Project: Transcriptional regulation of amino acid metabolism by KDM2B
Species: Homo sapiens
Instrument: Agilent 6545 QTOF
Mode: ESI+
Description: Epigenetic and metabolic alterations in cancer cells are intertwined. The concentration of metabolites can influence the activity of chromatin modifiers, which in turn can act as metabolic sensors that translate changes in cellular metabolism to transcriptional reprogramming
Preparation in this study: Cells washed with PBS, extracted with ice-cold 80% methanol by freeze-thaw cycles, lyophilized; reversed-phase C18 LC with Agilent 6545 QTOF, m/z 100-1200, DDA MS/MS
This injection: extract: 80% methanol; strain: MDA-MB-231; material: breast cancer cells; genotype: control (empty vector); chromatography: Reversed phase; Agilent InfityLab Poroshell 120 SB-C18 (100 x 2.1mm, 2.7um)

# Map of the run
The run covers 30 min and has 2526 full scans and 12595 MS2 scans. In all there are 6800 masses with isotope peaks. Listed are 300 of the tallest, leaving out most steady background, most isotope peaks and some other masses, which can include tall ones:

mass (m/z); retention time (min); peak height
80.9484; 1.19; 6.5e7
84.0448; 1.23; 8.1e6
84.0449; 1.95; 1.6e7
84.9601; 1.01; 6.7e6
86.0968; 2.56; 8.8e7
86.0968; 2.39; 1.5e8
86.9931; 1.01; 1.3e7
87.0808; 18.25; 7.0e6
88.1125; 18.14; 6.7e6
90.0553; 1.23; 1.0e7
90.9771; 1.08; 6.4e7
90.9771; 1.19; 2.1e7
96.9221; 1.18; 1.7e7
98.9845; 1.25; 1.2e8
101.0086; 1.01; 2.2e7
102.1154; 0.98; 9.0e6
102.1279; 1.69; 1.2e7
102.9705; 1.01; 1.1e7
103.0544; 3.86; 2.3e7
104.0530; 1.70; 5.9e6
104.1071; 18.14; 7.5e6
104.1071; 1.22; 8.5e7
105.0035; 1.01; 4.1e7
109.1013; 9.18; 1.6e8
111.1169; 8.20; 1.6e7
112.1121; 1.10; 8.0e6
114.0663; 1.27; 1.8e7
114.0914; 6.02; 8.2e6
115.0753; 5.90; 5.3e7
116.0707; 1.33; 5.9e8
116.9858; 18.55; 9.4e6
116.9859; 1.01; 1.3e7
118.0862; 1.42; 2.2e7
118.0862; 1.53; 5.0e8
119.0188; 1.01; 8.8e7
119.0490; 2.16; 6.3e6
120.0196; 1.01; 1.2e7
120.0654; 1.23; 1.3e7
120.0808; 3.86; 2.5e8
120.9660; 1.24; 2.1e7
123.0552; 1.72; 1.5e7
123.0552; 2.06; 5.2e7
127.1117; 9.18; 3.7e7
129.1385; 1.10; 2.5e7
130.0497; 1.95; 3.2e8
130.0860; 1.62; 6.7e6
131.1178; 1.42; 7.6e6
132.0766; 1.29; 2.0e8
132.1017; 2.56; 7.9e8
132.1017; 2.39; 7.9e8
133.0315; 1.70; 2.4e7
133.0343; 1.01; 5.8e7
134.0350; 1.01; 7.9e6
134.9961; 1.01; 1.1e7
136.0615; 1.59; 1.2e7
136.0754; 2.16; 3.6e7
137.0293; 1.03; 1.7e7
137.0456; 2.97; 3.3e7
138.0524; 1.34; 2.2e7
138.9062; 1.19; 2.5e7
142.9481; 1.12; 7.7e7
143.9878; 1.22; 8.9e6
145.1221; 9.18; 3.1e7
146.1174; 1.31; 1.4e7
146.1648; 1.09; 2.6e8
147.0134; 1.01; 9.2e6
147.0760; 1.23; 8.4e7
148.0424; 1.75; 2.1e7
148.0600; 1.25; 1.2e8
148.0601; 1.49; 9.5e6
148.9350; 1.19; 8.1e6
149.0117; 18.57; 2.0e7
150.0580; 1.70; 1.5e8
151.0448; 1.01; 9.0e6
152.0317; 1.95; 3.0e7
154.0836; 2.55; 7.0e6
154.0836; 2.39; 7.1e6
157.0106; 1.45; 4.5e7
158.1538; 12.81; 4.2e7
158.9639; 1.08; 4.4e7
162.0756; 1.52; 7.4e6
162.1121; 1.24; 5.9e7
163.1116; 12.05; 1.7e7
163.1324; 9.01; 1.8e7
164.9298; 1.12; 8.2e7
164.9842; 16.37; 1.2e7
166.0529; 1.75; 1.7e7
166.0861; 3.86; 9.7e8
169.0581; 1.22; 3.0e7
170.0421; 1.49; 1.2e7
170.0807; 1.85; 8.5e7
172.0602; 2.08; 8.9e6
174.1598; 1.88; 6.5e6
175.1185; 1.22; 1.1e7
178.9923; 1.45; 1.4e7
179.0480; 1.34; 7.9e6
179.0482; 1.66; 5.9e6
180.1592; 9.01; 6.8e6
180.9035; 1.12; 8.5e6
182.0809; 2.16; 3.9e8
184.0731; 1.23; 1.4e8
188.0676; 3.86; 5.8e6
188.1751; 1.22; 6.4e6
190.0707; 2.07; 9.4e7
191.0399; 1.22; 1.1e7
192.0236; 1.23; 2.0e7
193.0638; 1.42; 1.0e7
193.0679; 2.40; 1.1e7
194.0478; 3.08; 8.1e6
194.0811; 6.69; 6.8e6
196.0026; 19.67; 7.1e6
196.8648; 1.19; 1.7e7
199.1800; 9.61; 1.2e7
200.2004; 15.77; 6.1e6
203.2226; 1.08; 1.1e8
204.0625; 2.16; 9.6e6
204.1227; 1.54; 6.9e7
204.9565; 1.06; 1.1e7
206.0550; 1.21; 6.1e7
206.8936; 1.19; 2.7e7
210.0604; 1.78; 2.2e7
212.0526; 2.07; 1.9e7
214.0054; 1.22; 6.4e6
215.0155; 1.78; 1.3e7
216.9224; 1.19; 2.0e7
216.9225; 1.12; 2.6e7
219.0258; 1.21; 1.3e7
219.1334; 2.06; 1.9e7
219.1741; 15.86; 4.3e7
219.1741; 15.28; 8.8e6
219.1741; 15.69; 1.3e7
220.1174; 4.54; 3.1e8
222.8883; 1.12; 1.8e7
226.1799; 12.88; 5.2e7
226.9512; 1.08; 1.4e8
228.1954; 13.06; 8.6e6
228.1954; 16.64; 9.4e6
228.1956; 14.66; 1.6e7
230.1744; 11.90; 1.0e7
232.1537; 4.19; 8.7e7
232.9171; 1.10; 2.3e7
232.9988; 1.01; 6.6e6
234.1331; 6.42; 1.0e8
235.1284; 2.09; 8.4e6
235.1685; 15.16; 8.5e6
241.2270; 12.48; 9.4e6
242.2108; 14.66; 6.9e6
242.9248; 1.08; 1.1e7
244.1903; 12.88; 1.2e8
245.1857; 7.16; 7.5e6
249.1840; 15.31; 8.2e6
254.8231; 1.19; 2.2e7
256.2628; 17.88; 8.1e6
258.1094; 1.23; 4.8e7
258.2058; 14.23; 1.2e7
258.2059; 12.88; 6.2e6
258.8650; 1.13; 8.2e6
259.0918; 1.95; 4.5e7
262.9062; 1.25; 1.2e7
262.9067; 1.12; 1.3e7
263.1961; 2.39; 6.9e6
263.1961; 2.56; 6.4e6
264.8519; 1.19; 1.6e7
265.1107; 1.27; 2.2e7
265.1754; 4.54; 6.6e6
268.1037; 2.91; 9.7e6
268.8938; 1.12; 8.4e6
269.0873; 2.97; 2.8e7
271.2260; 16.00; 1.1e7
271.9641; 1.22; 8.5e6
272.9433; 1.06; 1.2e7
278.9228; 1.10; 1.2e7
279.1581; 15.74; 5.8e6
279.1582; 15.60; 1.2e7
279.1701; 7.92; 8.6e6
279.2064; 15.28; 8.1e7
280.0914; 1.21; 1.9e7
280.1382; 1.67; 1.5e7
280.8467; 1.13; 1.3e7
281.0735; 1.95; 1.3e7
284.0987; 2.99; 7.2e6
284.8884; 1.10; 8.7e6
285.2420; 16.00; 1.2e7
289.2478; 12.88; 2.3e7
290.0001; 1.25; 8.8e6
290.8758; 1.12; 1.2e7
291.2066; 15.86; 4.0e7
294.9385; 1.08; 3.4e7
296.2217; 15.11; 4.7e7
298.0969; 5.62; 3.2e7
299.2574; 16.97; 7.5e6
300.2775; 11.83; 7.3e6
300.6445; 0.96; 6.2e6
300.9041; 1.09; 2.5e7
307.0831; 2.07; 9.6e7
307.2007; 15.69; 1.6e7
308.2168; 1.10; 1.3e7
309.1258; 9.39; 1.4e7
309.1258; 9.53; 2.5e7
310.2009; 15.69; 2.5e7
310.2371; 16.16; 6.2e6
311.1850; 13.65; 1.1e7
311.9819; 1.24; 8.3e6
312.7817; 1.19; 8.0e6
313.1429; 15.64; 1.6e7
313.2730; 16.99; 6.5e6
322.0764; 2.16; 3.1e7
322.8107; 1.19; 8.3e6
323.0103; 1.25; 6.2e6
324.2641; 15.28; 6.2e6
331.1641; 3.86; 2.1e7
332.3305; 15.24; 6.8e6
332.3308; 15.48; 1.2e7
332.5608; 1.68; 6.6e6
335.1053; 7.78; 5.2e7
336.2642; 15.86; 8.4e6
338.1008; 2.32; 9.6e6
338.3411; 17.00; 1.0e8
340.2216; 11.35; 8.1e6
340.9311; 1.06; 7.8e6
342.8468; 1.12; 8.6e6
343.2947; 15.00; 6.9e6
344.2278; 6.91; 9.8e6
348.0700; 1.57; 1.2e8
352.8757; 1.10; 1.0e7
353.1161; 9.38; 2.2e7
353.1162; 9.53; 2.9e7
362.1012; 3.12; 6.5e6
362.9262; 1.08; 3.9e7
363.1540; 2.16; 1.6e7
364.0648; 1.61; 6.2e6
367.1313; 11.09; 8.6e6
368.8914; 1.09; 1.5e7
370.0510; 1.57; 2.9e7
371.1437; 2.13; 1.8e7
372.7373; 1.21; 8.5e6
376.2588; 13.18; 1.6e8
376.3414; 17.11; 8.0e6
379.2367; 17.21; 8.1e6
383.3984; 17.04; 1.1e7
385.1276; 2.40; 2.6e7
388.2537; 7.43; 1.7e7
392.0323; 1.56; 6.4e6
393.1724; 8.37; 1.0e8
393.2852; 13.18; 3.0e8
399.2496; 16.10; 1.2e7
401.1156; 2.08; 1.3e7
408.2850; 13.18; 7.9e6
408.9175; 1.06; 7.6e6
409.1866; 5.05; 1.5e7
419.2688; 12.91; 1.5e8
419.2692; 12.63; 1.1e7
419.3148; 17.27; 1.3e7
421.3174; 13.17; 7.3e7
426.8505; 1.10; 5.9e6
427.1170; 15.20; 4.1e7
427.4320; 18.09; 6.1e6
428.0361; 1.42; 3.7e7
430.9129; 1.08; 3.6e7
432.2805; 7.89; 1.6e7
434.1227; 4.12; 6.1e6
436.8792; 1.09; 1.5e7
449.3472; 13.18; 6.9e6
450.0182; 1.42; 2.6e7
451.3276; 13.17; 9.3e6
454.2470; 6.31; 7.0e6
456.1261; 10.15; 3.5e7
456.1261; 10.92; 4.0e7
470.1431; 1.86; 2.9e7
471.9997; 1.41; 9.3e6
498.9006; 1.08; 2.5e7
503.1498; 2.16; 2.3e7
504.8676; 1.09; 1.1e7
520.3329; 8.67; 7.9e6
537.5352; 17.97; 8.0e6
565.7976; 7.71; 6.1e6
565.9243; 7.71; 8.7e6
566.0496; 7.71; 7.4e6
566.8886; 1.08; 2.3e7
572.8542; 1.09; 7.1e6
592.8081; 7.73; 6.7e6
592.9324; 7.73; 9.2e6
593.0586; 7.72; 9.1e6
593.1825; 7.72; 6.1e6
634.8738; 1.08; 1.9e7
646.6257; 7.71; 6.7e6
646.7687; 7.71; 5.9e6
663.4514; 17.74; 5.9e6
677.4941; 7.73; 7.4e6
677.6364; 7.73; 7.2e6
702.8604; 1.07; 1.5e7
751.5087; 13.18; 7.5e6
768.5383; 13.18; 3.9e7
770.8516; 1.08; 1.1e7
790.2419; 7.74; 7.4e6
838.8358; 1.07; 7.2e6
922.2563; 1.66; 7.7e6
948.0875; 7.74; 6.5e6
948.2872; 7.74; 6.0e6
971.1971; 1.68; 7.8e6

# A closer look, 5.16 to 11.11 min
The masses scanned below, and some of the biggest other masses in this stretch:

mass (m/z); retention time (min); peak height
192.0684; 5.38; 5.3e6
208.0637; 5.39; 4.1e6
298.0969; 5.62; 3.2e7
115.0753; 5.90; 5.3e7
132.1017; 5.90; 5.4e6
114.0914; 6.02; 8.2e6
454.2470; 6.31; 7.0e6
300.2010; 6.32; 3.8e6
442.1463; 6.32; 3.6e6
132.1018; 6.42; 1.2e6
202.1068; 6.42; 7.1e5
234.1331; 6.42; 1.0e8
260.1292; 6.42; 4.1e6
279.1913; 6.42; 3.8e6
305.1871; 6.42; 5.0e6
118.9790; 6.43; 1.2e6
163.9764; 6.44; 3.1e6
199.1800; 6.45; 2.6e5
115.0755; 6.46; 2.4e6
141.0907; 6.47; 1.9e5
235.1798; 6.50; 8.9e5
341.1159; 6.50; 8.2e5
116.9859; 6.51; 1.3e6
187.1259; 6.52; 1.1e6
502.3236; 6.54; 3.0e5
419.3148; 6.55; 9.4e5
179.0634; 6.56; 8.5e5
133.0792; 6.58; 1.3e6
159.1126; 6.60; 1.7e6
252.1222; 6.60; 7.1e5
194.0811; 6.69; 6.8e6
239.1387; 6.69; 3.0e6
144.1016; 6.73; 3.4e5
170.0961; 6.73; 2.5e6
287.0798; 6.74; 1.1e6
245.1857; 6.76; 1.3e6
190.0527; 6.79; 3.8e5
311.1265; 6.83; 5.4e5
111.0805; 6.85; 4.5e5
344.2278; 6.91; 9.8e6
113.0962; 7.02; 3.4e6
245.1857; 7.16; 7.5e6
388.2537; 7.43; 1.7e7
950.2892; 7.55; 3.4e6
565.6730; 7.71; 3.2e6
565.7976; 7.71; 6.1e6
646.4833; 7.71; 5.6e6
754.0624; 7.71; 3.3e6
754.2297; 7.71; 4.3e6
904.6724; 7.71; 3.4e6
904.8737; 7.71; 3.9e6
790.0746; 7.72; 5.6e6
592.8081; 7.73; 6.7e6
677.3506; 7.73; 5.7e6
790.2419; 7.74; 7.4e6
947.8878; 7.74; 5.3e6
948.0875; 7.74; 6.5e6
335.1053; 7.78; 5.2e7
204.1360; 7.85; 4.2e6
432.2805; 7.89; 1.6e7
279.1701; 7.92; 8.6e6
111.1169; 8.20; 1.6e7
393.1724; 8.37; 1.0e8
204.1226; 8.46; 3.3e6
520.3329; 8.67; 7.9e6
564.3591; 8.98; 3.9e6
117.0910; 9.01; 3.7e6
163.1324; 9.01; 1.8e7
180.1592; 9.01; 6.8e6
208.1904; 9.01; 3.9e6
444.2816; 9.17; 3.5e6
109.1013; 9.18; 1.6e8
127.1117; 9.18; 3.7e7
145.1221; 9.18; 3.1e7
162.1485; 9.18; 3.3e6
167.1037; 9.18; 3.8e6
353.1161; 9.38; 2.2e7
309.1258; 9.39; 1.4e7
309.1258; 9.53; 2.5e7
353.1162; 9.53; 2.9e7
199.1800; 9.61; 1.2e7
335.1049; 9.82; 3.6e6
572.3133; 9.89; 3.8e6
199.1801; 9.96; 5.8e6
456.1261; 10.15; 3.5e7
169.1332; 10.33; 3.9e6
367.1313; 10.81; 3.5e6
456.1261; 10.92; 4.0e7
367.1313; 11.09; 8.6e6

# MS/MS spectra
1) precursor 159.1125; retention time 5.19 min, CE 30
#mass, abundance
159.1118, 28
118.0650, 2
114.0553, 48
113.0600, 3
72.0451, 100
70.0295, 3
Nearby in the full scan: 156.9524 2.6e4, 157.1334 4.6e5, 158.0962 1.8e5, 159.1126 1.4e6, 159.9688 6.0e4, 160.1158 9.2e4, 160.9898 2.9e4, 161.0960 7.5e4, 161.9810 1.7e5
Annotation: Ion formula C7H15N2O2+; adduct and structure open. May be an in-source fragment.
Peaks: 72.0451 C3H6NO+ (C4H9NO lost); 114.0553 C5H8NO2+ (C2H7N lost); 159.1118 C7H15N2O2+ (precursor)

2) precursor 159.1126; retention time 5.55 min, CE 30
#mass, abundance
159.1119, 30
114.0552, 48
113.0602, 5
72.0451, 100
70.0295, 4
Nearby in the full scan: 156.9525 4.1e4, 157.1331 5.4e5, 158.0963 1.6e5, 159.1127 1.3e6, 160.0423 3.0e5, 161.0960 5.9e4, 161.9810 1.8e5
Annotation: [M+H]+ of C7H14N2O2; a weak lead is N,N-dimethylmorpholine-4-carboxamide, CN(C)C(=O)N1CCOCC1 or something close to it.
Candidates for C7H14N2O2 [M+H]+, with the chance of each: N,N-dimethylmorpholine-4-carboxamide, CN(C)C(=O)N1CCOCC1: 0.39; something else: 0.61
Peaks: 72.0451 C3H6NO+ (C4H9NO lost); 113.0602 C6H9O2+ (CH6N2 lost); 114.0552 C5H8NO2+ (C2H7N lost); 159.1119 C7H15N2O2+ (precursor)

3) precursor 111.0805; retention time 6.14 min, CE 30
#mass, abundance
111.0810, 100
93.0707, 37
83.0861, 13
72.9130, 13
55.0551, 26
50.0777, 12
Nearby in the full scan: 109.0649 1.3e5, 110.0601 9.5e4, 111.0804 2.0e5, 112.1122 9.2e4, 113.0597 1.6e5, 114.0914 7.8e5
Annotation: Ion formula C7H11O+; adduct and structure open.
Candidates for C7H10O [M+H]+, with the chance of each: 2,3-dimethylcyclopent-3-en-1-one, CC1=CCC(=O)C1C: 0.20; 3-methylcyclopent-3-ene-1-carbaldehyde, CC1=CCC(C=O)C1: 0.04; 1-(3,3-dimethylcyclopropen-1-yl)ethanone, CC(=O)C1=CC1(C)C: 0.04; something else: 0.72
Peaks: 55.0551 C4H7+ (C3H4O lost); 83.0861 C6H11+ (CO lost); 93.0707 C7H9+ (H2O lost); 111.0810 C7H11O+ (precursor)

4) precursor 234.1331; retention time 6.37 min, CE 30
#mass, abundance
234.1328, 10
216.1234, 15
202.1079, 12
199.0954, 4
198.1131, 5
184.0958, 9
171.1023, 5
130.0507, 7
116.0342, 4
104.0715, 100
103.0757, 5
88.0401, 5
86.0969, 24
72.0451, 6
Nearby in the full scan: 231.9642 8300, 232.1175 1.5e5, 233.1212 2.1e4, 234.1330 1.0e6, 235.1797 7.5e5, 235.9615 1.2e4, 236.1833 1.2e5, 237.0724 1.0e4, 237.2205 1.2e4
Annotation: Ion formula C10H20NO5+; adduct and structure open. Class: Carboxylic acids and derivatives.
Peaks: 72.0451 C3H6NO+; 86.0969 C5H12N+; 88.0401 C3H6NO2+; 103.0757 C5H11O2+; 104.0715 C4H10NO2+; 116.0342 C4H6NO3+; 130.0507 C5H8NO3+; 171.1023 C9H15O3+ (CH5NO2 lost); 198.1131 C10H16NO3+ (2 H2O lost); 202.1079 C9H16NO4+ (CH4O lost); 216.1234 C10H18NO4+ (H2O lost); 234.1328 C10H20NO5+ (precursor)

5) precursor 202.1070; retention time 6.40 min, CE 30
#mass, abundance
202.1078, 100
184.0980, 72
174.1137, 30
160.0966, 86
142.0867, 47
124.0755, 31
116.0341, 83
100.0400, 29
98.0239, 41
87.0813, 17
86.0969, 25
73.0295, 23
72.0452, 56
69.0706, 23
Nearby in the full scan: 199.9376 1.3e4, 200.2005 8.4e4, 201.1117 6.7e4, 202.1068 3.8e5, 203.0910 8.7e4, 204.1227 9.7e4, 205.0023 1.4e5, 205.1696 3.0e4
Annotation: Ion formula C9H16NO4+; adduct and structure open. Class: Organooxygen compounds.
Peaks: 69.0706 C5H9+; 72.0452 C3H6NO+; 73.0295 C3H5O2+; 86.0969 C5H12N+; 87.0813 C5H11O+; 98.0239 C4H4NO2+; 100.0400 C4H6NO2+; 116.0341 C4H6NO3+ (C5H10O lost); 124.0755 C7H10NO+ (C2H6O3 lost); 142.0867 C7H12NO2+ (C2H4O2 lost); 160.0966 C7H14NO3+ (C2H2O lost); 174.1137 C8H16NO3+ (CO lost); 184.0980 C9H14NO3+ (H2O lost); 202.1078 C9H16NO4+ (precursor)

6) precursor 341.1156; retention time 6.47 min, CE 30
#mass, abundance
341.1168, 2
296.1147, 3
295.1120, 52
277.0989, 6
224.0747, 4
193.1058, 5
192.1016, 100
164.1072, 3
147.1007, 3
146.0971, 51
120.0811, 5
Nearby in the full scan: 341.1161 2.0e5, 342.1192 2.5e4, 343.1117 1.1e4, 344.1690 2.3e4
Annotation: C15H21N2O5S+; most likely C15H20N2O5S as [M+H]+. No structure assigned. Class: Carboxylic acids and derivatives.
Candidates for C15H20N2O5S [M+H]+, with the chance of each: CC(NC(Cc1ccccc1)C(=O)O)C(=O)NC(CS)C(=O)O (in silico): 0.15; CC(NC(Cc1ccccc1)C(=O)NC(CS)C(=O)O)C(=O)O (in silico): 0.04; something else: 0.81
Peaks: 120.0811 C8H10N+; 146.0971 C10H12N+; 192.1016 C11H14NO2+; 224.0747 C11H14NO2S+; 295.1120 C14H19N2O3S+ (CH2O2 lost); 341.1168 C15H21N2O5S+ (precursor)

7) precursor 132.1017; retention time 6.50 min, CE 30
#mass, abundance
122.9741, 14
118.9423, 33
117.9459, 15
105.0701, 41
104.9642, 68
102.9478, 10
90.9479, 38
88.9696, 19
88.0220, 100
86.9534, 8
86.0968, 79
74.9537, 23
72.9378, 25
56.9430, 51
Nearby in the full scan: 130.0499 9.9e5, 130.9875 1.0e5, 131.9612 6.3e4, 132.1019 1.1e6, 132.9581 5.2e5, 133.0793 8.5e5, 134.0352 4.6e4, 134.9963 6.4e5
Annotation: Ion formula C6H14NO2+; adduct and structure open. Much of the strong signal is not assigned to this ion.

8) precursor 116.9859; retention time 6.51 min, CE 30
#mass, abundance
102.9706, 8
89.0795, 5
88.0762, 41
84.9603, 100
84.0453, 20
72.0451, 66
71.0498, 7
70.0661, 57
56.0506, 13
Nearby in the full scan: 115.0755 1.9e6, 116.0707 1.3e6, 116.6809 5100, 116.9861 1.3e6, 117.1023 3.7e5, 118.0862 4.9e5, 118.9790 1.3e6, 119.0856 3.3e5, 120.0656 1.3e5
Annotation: Losses from the precursor: CH4O to 84.9603.

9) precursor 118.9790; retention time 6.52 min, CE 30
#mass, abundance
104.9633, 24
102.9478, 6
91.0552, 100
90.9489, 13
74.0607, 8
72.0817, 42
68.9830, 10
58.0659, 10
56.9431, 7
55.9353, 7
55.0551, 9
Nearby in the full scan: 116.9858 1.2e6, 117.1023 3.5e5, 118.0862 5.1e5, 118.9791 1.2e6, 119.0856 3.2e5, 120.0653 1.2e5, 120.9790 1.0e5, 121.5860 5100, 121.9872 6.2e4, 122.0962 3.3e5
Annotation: Likely inorganic or metal-containing ion. This scan alone may not settle the call.

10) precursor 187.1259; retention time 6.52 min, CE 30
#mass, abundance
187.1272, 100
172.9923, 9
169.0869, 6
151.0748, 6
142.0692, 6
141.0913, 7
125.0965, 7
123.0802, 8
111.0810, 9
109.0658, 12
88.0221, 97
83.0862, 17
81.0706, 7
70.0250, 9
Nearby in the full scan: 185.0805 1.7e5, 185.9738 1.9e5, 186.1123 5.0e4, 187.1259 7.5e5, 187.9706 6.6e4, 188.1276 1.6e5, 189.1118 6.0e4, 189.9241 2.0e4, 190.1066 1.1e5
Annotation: C9H19N2S+; most likely C9H18N2S as [M+H]+. No structure assigned.
Candidates for C9H18N2S [M+H]+, with the chance of each: 3-cyclohexyl-1,1-dimethylthiourea, CN(C)C(=S)NC1CCCCC1: 0.45; something else: 0.55
Peaks: 81.0706 C6H9+; 83.0862 C6H11+; 88.0221 C3H6NS+ (C6H13N lost); 142.0692 C7H12NS+ (C2H7N lost); 187.1272 C9H19N2S+ (precursor)

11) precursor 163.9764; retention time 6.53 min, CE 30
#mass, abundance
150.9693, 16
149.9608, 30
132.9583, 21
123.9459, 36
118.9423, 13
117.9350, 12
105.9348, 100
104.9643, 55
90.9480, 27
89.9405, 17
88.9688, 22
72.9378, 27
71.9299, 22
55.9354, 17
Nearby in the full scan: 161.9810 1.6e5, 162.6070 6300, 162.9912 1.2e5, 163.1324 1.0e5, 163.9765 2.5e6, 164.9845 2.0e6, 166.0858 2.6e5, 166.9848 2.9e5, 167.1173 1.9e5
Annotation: Likely inorganic or metal-containing ion.

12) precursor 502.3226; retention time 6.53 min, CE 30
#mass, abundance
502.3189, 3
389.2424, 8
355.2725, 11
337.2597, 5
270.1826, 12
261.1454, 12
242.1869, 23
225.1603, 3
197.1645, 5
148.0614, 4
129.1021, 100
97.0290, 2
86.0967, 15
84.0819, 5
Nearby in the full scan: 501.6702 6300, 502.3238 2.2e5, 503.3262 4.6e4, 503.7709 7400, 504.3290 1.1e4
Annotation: C23H44N5O7+; most likely C23H43N5O7 as [M+H]+. No structure assigned. Class: Polypeptides.
Peaks: 84.0819 C5H10N+; 86.0967 C5H12N+; 129.1021 C6H13N2O+; 242.1869 C12H24N3O2+; 261.1454 C11H21N2O5+; 270.1826 C13H24N3O3+; 355.2725 C18H35N4O3+

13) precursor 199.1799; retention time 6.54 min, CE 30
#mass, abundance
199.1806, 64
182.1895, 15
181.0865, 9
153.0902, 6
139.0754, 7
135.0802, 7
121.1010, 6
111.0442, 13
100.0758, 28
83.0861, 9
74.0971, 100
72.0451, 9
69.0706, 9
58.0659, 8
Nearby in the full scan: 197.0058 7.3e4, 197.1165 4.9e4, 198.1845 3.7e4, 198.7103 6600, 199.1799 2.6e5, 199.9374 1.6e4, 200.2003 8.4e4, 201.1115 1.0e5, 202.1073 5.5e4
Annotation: C11H23N2O+; most likely C11H22N2O as [M+H]+. No structure assigned. Class: Organic carbonic acids and derivatives.
Candidates for C11H22N2O [M+H]+, with the chance of each: 3-cyclohexyl-1,1-diethylurea, CCN(CC)C(=O)NC1CCCCC1: 0.42; 3-(cyclopentylmethyl)-1,1-diethylurea, CCN(CC)C(=O)NCC1CCCC1: 0.06; something else: 0.52
Peaks: 58.0659 C3H8N+; 69.0706 C5H9+; 72.0451 C3H6NO+; 74.0971 C4H12N+; 83.0861 C6H11+; 100.0758 C5H10NO+ (C6H13N lost); 121.1010 C9H13+; 199.1806 C11H23N2O+ (precursor)

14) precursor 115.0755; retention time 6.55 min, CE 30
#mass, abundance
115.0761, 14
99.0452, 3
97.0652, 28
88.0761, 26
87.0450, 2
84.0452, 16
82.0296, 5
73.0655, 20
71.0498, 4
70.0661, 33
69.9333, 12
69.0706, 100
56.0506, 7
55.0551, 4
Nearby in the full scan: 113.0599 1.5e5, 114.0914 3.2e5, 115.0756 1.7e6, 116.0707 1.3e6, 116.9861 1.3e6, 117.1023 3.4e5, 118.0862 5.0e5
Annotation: Losses from the precursor: H2O to 97.0652, C2H2O to 73.0655, CH2O2 to 69.0706. By mass alone: 97.0652 C6H9O+, 84.0452 C4H6NO+, 73.0655 C4H9O+, 69.0706 C5H9+. Commonly read as 84.0452 (glutamate or glutamine fragment), though other structures fit.

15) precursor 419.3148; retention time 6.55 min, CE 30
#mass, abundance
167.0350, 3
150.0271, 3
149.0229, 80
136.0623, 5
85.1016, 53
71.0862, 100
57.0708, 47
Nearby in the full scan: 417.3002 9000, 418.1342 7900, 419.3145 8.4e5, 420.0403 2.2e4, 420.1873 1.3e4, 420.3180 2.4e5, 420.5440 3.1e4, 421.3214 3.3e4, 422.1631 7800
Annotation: By mass alone: 85.1016 C6H13+, 71.0862 C5H11+.

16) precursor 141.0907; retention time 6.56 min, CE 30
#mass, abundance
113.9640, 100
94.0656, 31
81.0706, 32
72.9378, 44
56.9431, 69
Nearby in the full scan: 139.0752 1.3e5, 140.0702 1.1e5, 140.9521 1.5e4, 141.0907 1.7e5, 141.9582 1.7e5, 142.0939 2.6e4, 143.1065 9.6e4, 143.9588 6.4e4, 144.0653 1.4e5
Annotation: C8H13O2+; most likely C8H12O2 as [M+H]+. No structure assigned. Much of the strong signal is not assigned to this ion.

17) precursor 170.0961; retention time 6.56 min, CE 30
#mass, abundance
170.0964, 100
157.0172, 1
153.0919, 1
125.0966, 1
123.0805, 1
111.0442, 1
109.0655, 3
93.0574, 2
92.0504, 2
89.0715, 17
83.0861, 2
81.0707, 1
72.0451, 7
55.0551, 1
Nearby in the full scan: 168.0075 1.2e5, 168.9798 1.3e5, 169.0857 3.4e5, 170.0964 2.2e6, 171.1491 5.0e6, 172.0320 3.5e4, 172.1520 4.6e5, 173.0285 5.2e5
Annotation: Ion formula C12H12N+; adduct and structure open.

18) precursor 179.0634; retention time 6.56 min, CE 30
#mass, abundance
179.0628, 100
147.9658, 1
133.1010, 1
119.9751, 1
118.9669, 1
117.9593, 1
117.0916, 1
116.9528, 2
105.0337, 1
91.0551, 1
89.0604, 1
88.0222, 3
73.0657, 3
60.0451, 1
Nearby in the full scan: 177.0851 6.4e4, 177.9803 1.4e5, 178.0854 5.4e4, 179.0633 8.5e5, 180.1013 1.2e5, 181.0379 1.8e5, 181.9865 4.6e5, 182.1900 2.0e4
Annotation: Likely inorganic or metal-containing ion. This scan alone may not settle the call.

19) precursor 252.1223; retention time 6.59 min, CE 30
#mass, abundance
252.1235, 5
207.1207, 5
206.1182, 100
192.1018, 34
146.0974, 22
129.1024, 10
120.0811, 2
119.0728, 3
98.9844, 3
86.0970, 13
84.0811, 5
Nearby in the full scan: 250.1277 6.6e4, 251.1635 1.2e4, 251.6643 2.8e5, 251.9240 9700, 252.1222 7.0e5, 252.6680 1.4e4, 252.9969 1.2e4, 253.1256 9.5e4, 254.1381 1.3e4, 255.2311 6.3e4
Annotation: C13H18NO4+; most likely C13H17NO4 as [M+H]+. No structure assigned.
Candidates for C13H17NO4 [M+H]+, with the chance of each: COC(=O)C(C)NC(Cc1ccccc1)C(=O)O (in silico): 0.10; 1-methyl hydrogen 3-phenyl-2(s),2'(s)-iminodipropionate, COC(=O)C(Cc1ccccc1)NC(C)C(=O)O: 0.08; CC(CC(=O)O)NC(Cc1ccccc1)C(=O)O (in silico): 0.04; something else: 0.78
Peaks: 84.0811 C5H10N+; 86.0970 C5H12N+; 146.0974 C10H12N+; 192.1018 C11H14NO2+ (C2H4O2 lost); 206.1182 C12H16NO2+ (CH2O2 lost); 252.1235 C13H18NO4+ (precursor)

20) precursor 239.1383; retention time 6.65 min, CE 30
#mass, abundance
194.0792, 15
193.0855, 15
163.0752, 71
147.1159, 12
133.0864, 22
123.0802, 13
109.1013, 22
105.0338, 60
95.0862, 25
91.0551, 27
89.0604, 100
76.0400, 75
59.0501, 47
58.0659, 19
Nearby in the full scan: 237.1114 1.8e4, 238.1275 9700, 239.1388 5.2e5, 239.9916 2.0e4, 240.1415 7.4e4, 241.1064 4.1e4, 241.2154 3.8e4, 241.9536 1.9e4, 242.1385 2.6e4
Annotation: C12H19N2O3+; most likely C12H15NO3 as [M+NH4]+. No structure assigned.
Candidates for C12H15NO3 [M+NH4]+, with the chance of each: Carbofuran, CNC(=O)Oc1cccc2c1OC(C)(C)C2: 0.35; something else: 0.65
Peaks: 58.0659 C3H8N+; 59.0501 C3H7O+; 76.0400 C2H6NO2+; 91.0551 C7H7+; 95.0862 C7H11+; 105.0338 C7H5O+; 109.1013 C8H13+; 123.0802 C8H11O+; 163.0752 C10H11O2+ (C2H8N2O lost)

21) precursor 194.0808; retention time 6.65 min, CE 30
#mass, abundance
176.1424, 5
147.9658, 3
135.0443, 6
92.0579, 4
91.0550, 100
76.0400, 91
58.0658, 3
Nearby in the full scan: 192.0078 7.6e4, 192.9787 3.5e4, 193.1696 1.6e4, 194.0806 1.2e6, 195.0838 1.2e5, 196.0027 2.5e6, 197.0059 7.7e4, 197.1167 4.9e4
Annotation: Ion formula C10H12NO3+; adduct and structure open. Class: Carboxylic acids and derivatives.
Peaks: 76.0400 C2H6NO2+; 91.0550 C7H7+; 135.0443 C8H7O2+ (C2H5NO lost)

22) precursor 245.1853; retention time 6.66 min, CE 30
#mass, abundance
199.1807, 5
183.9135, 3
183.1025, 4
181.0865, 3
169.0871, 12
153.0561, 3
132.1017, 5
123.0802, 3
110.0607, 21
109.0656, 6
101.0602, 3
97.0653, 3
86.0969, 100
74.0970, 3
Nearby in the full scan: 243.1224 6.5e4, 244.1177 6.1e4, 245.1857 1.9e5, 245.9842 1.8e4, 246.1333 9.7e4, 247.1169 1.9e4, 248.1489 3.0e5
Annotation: C12H25N2O3+; most likely C12H24N2O3 as [M+H]+. No structure assigned. Class: Carboxylic acids and derivatives.
Candidates for C12H24N2O3 [M+H]+, with the chance of each: Isoleucylisoleucine, CCC(C)C(N)C(=O)NC(C(=O)O)C(C)CC: 0.06; Leucylleucine, CC(C)CC(N)C(=O)NC(CC(C)C)C(=O)O: 0.05; H-Leu-Ile-OH, CCC(C)C(NC(=O)C(N)CC(C)C)C(=O)O: 0.05; H-Ile-Leu-OH, CCC(C)C(N)C(=O)NC(CC(C)C)C(=O)O: 0.04; something else: 0.80
Peaks: 86.0969 C5H12N+; 109.0656 C7H9O+; 110.0607 C6H8NO+; 132.1017 C6H14NO2+; 199.1807 C11H23N2O+ (CH2O2 lost)

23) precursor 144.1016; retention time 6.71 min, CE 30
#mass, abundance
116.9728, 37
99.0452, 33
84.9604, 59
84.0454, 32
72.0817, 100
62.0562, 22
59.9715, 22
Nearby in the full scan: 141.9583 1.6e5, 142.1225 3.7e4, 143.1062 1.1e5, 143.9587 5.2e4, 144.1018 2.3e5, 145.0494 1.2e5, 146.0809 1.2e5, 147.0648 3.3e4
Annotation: Ion formula C7H14NO2+; adduct and structure open.
Peaks: 72.0817 C4H10N+ (C3H4O2 lost); 84.0454 C4H6NO+ (C3H8O lost); 99.0452 C5H7O2+ (C2H7N lost)

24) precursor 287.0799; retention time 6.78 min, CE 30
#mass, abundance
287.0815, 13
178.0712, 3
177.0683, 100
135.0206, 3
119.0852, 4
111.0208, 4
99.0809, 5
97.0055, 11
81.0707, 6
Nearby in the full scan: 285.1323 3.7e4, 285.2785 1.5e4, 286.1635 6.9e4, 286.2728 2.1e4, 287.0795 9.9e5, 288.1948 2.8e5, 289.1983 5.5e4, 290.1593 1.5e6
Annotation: [M+H]+ of C9H20O6P2, probably CCC1(COP(C)(=O)OC)COP(C)(=O)OC1. Class: Organooxygen compounds.
Candidates for C9H20O6P2 [M+H]+, with the chance of each: CCC1(COP(C)(=O)OC)COP(C)(=O)OC1: 0.78; something else: 0.22
Peaks: 81.0707 C6H9+; 97.0055 CH6O3P+; 99.0809 C6H11O+; 177.0683 C7H14O3P+; 287.0815 C9H21O6P2+ (precursor)

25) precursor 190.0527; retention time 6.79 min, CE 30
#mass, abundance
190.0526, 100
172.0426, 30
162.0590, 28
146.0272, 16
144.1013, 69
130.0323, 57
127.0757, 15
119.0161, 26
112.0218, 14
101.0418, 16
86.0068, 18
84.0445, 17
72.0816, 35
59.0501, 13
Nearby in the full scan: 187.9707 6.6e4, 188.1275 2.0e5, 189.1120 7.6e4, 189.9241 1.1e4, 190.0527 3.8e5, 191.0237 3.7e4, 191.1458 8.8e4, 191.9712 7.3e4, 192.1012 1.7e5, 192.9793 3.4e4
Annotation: Best ion formula, uncertain: C7H12NO3S+.
Peaks: 59.0501 C3H7O+; 72.0816 C4H10N+; 84.0445 C4H6NO+; 86.0068 C3H4NS+; 101.0418 C5H9S+ (C2H3NO3 lost); 112.0218 C5H6NS+ (C2H6O3 lost); 119.0161 C4H7O2S+ (C3H5NO lost); 127.0757 C7H11O2+ (HNOS lost); 130.0323 C5H8NOS+ (C2H4O2 lost); 146.0272 C5H8NO2S+ (C2H4O lost); 162.0590 C6H12NO2S+ (CO lost); 172.0426 C7H10NO2S+ (H2O lost); 190.0526 C7H12NO3S+ (precursor)

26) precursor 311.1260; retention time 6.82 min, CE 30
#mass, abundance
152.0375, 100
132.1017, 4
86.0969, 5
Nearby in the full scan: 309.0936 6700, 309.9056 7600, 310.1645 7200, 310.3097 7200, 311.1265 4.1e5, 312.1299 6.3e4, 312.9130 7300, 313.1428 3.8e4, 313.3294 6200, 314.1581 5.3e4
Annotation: C11H23N2O6S+; most likely C11H22N2O6S as [M+H]+. No structure assigned. Class: Carboxylic acids and derivatives.
Peaks: 86.0969 C5H12N+; 132.1017 C6H14NO2+; 152.0375 C4H10NO3S+

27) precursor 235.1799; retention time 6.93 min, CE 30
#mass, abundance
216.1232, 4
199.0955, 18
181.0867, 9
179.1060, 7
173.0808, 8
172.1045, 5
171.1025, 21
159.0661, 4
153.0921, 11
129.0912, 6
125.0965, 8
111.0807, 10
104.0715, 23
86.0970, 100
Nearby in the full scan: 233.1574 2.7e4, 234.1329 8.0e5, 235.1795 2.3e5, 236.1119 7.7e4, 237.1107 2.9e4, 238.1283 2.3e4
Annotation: Best ion formula, uncertain: C14H23N2O+. The call may need more than this one scan.
Peaks: 86.0970 C5H12N+; 111.0807 C7H11O+; 125.0965 C8H13O+

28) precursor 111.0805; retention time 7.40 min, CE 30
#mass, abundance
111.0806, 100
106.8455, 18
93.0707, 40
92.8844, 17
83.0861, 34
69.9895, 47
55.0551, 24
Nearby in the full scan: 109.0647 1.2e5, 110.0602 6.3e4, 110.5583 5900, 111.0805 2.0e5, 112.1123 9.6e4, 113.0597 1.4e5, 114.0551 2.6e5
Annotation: Best ion formula, uncertain: C7H11O+.
Peaks: 55.0551 C4H7+ (C3H4O lost); 83.0861 C6H11+ (CO lost); 93.0707 C7H9+ (H2O lost); 111.0806 C7H11O+ (precursor)

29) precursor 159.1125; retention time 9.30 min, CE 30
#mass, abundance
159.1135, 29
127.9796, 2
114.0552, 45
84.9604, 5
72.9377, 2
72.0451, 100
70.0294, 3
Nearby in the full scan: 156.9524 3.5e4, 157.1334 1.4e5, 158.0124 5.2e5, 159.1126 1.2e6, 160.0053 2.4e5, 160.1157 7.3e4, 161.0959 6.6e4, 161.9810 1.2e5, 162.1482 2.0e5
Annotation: [M+H]+ of C7H14N2O2; best candidate, uncertain: N,N-dimethylmorpholine-4-carboxamide, CN(C)C(=O)N1CCOCC1.
Candidates for C7H14N2O2 [M+H]+, with the chance of each: N,N-dimethylmorpholine-4-carboxamide, CN(C)C(=O)N1CCOCC1: 0.55; something else: 0.45
Peaks: 72.0451 C3H6NO+ (C4H9NO lost); 114.0552 C5H8NO2+ (C2H7N lost); 159.1135 C7H15N2O2+ (precursor)

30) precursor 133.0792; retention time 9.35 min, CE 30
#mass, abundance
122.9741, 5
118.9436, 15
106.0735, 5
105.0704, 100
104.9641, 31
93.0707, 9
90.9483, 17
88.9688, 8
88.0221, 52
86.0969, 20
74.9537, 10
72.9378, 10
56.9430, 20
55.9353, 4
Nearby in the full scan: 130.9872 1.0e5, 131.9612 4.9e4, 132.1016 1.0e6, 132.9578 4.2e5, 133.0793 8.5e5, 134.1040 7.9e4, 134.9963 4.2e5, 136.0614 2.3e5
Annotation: Best ion formula, uncertain: C5H13N2S+. Much of the strong signal is not assigned to this ion.

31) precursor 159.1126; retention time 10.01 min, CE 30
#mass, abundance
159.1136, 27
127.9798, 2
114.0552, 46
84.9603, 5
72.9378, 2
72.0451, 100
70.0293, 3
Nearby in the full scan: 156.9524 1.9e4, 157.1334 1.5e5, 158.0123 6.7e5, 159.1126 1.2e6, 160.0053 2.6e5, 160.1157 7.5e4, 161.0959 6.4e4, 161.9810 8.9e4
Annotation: [M+H]+ of C7H14N2O2; best candidate, uncertain: N,N-dimethylmorpholine-4-carboxamide, CN(C)C(=O)N1CCOCC1.
Candidates for C7H14N2O2 [M+H]+, with the chance of each: N,N-dimethylmorpholine-4-carboxamide, CN(C)C(=O)N1CCOCC1: 0.55; something else: 0.45
Peaks: 72.0451 C3H6NO+ (C4H9NO lost); 114.0552 C5H8NO2+ (C2H7N lost); 159.1136 C7H15N2O2+ (precursor)

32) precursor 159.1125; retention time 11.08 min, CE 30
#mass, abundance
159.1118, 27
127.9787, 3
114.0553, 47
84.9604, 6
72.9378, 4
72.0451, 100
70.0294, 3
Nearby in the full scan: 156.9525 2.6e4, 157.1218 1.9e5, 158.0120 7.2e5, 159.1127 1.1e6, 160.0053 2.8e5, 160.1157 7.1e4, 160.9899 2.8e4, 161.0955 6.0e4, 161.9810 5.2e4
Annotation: [M+H]+ of C7H14N2O2; best candidate, uncertain: N,N-dimethylmorpholine-4-carboxamide, CN(C)C(=O)N1CCOCC1.
Candidates for C7H14N2O2 [M+H]+, with the chance of each: N,N-dimethylmorpholine-4-carboxamide, CN(C)C(=O)N1CCOCC1: 0.55; something else: 0.45
Peaks: 72.0451 C3H6NO+ (C4H9NO lost); 114.0553 C5H8NO2+ (C2H7N lost); 159.1118 C7H15N2O2+ (precursor)

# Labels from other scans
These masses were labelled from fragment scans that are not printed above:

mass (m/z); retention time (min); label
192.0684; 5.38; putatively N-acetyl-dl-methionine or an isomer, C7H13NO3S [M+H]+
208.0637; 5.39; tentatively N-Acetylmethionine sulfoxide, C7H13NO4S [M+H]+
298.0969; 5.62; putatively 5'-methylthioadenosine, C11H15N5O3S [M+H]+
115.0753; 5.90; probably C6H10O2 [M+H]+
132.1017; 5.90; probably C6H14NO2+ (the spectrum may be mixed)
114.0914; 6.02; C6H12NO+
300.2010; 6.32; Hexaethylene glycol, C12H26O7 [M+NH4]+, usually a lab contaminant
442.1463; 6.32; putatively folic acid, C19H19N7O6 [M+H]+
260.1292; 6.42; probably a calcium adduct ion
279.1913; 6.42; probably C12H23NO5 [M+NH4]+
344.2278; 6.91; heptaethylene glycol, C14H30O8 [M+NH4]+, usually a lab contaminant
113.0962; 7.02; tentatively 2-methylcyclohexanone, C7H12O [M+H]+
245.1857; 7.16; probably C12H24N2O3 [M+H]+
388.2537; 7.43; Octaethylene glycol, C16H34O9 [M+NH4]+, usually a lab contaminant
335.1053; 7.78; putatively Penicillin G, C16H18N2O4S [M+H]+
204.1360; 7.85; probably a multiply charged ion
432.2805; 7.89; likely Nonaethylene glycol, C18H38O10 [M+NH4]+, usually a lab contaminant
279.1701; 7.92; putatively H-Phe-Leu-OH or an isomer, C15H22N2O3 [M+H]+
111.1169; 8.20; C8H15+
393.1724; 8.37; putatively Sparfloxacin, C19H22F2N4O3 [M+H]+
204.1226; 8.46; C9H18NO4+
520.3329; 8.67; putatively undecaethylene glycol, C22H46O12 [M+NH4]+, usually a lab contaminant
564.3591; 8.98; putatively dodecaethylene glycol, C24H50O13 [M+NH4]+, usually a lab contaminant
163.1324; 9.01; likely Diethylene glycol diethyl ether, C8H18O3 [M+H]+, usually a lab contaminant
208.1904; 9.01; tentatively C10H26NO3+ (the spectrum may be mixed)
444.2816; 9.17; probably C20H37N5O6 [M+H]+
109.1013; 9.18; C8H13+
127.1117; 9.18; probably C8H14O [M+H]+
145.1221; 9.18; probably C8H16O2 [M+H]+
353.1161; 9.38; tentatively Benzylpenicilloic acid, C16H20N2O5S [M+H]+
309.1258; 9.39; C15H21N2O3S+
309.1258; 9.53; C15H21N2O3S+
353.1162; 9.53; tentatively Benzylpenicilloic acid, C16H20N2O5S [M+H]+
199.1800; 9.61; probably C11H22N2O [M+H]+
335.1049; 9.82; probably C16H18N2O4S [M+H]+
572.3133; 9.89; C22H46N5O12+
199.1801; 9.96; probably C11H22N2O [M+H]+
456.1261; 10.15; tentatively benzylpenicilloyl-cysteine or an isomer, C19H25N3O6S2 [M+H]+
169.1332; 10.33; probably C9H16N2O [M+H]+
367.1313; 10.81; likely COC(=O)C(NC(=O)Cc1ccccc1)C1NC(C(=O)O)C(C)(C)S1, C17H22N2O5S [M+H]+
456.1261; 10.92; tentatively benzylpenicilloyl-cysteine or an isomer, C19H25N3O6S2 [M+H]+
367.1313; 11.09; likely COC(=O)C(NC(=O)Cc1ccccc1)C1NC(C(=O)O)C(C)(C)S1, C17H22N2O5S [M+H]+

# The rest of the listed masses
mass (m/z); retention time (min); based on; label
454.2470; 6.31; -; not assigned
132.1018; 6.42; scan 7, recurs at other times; probably C6H14NO2+ (the spectrum may be mixed) (perhaps background, or a peak's tail)
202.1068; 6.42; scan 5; C9H16NO4+
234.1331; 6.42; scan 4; C10H20NO5+
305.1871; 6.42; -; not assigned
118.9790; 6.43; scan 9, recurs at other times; probably an inorganic or metal-containing ion (perhaps background, or a peak's tail)
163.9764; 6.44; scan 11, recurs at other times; probably an inorganic or metal-containing ion (perhaps background, or a peak's tail)
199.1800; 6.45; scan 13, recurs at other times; probably C11H22N2O [M+H]+ (perhaps background, or a peak's tail)
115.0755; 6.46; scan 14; not assigned
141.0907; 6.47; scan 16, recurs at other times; probably C8H12O2 [M+H]+ (the spectrum may be mixed) (perhaps background, or a peak's tail)
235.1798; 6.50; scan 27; tentatively C14H23N2O+
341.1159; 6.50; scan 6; probably C15H20N2O5S [M+H]+
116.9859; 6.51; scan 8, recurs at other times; not assigned (perhaps background, or a peak's tail)
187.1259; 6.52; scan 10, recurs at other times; probably C9H18N2S [M+H]+ (perhaps background, or a peak's tail)
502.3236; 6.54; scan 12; probably C23H43N5O7 [M+H]+
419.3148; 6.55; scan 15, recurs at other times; not assigned (perhaps background, or a peak's tail)
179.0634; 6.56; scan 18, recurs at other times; probably an inorganic or metal-containing ion (perhaps background, or a peak's tail)
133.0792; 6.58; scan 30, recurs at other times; tentatively C5H13N2S+ (the spectrum may be mixed) (perhaps background, or a peak's tail)
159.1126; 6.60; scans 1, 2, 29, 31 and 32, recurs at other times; tentatively N,N-dimethylmorpholine-4-carboxamide or an isomer, C7H14N2O2 [M+H]+ (perhaps background, or a peak's tail)
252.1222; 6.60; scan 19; probably C13H17NO4 [M+H]+
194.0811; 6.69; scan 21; C10H12NO3+
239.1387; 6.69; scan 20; probably C12H15NO3 [M+NH4]+
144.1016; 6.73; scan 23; C7H14NO2+
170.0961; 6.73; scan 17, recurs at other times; probably C12H12N+ (perhaps background, or a peak's tail)
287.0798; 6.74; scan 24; likely CCC1(COP(C)(=O)OC)COP(C)(=O)OC1, C9H20O6P2 [M+H]+, usually a lab contaminant
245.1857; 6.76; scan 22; probably C12H24N2O3 [M+H]+
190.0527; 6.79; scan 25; tentatively C7H12NO3S+
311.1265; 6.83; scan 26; probably C11H22N2O6S [M+H]+
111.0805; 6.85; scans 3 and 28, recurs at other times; C7H11O+ (perhaps background, or a peak's tail)
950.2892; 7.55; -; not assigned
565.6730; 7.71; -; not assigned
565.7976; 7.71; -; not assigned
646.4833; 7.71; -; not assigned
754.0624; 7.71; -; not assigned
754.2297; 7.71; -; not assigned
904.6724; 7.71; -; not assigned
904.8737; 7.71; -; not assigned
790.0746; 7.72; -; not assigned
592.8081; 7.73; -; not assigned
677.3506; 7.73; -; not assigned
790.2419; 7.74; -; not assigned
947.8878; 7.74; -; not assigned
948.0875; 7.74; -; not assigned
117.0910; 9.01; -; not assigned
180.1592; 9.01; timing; probably [M+NH4]+ of the molecule that gives 163.1324 (likely Diethylene glycol diethyl ether), usually a lab contaminant
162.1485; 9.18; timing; probably [M+NH4]+ of the molecule that gives 145.1221 (C8H16O2)
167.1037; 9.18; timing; probably [M+Na]+ of the molecule that gives 145.1221 (C8H16O2)

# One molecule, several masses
- At 9.01 min, 2 masses probably come from one molecule, likely Diethylene glycol diethyl ether (C8H18O3), usually a lab contaminant: 163.1324 [M+H]+ and 180.1592 [M+NH4]+.
- At 9.18 min, 3 masses probably come from one molecule, C8H16O2: 145.1221 [M+H]+, 167.1037 [M+Na]+ and 162.1485 [M+NH4]+.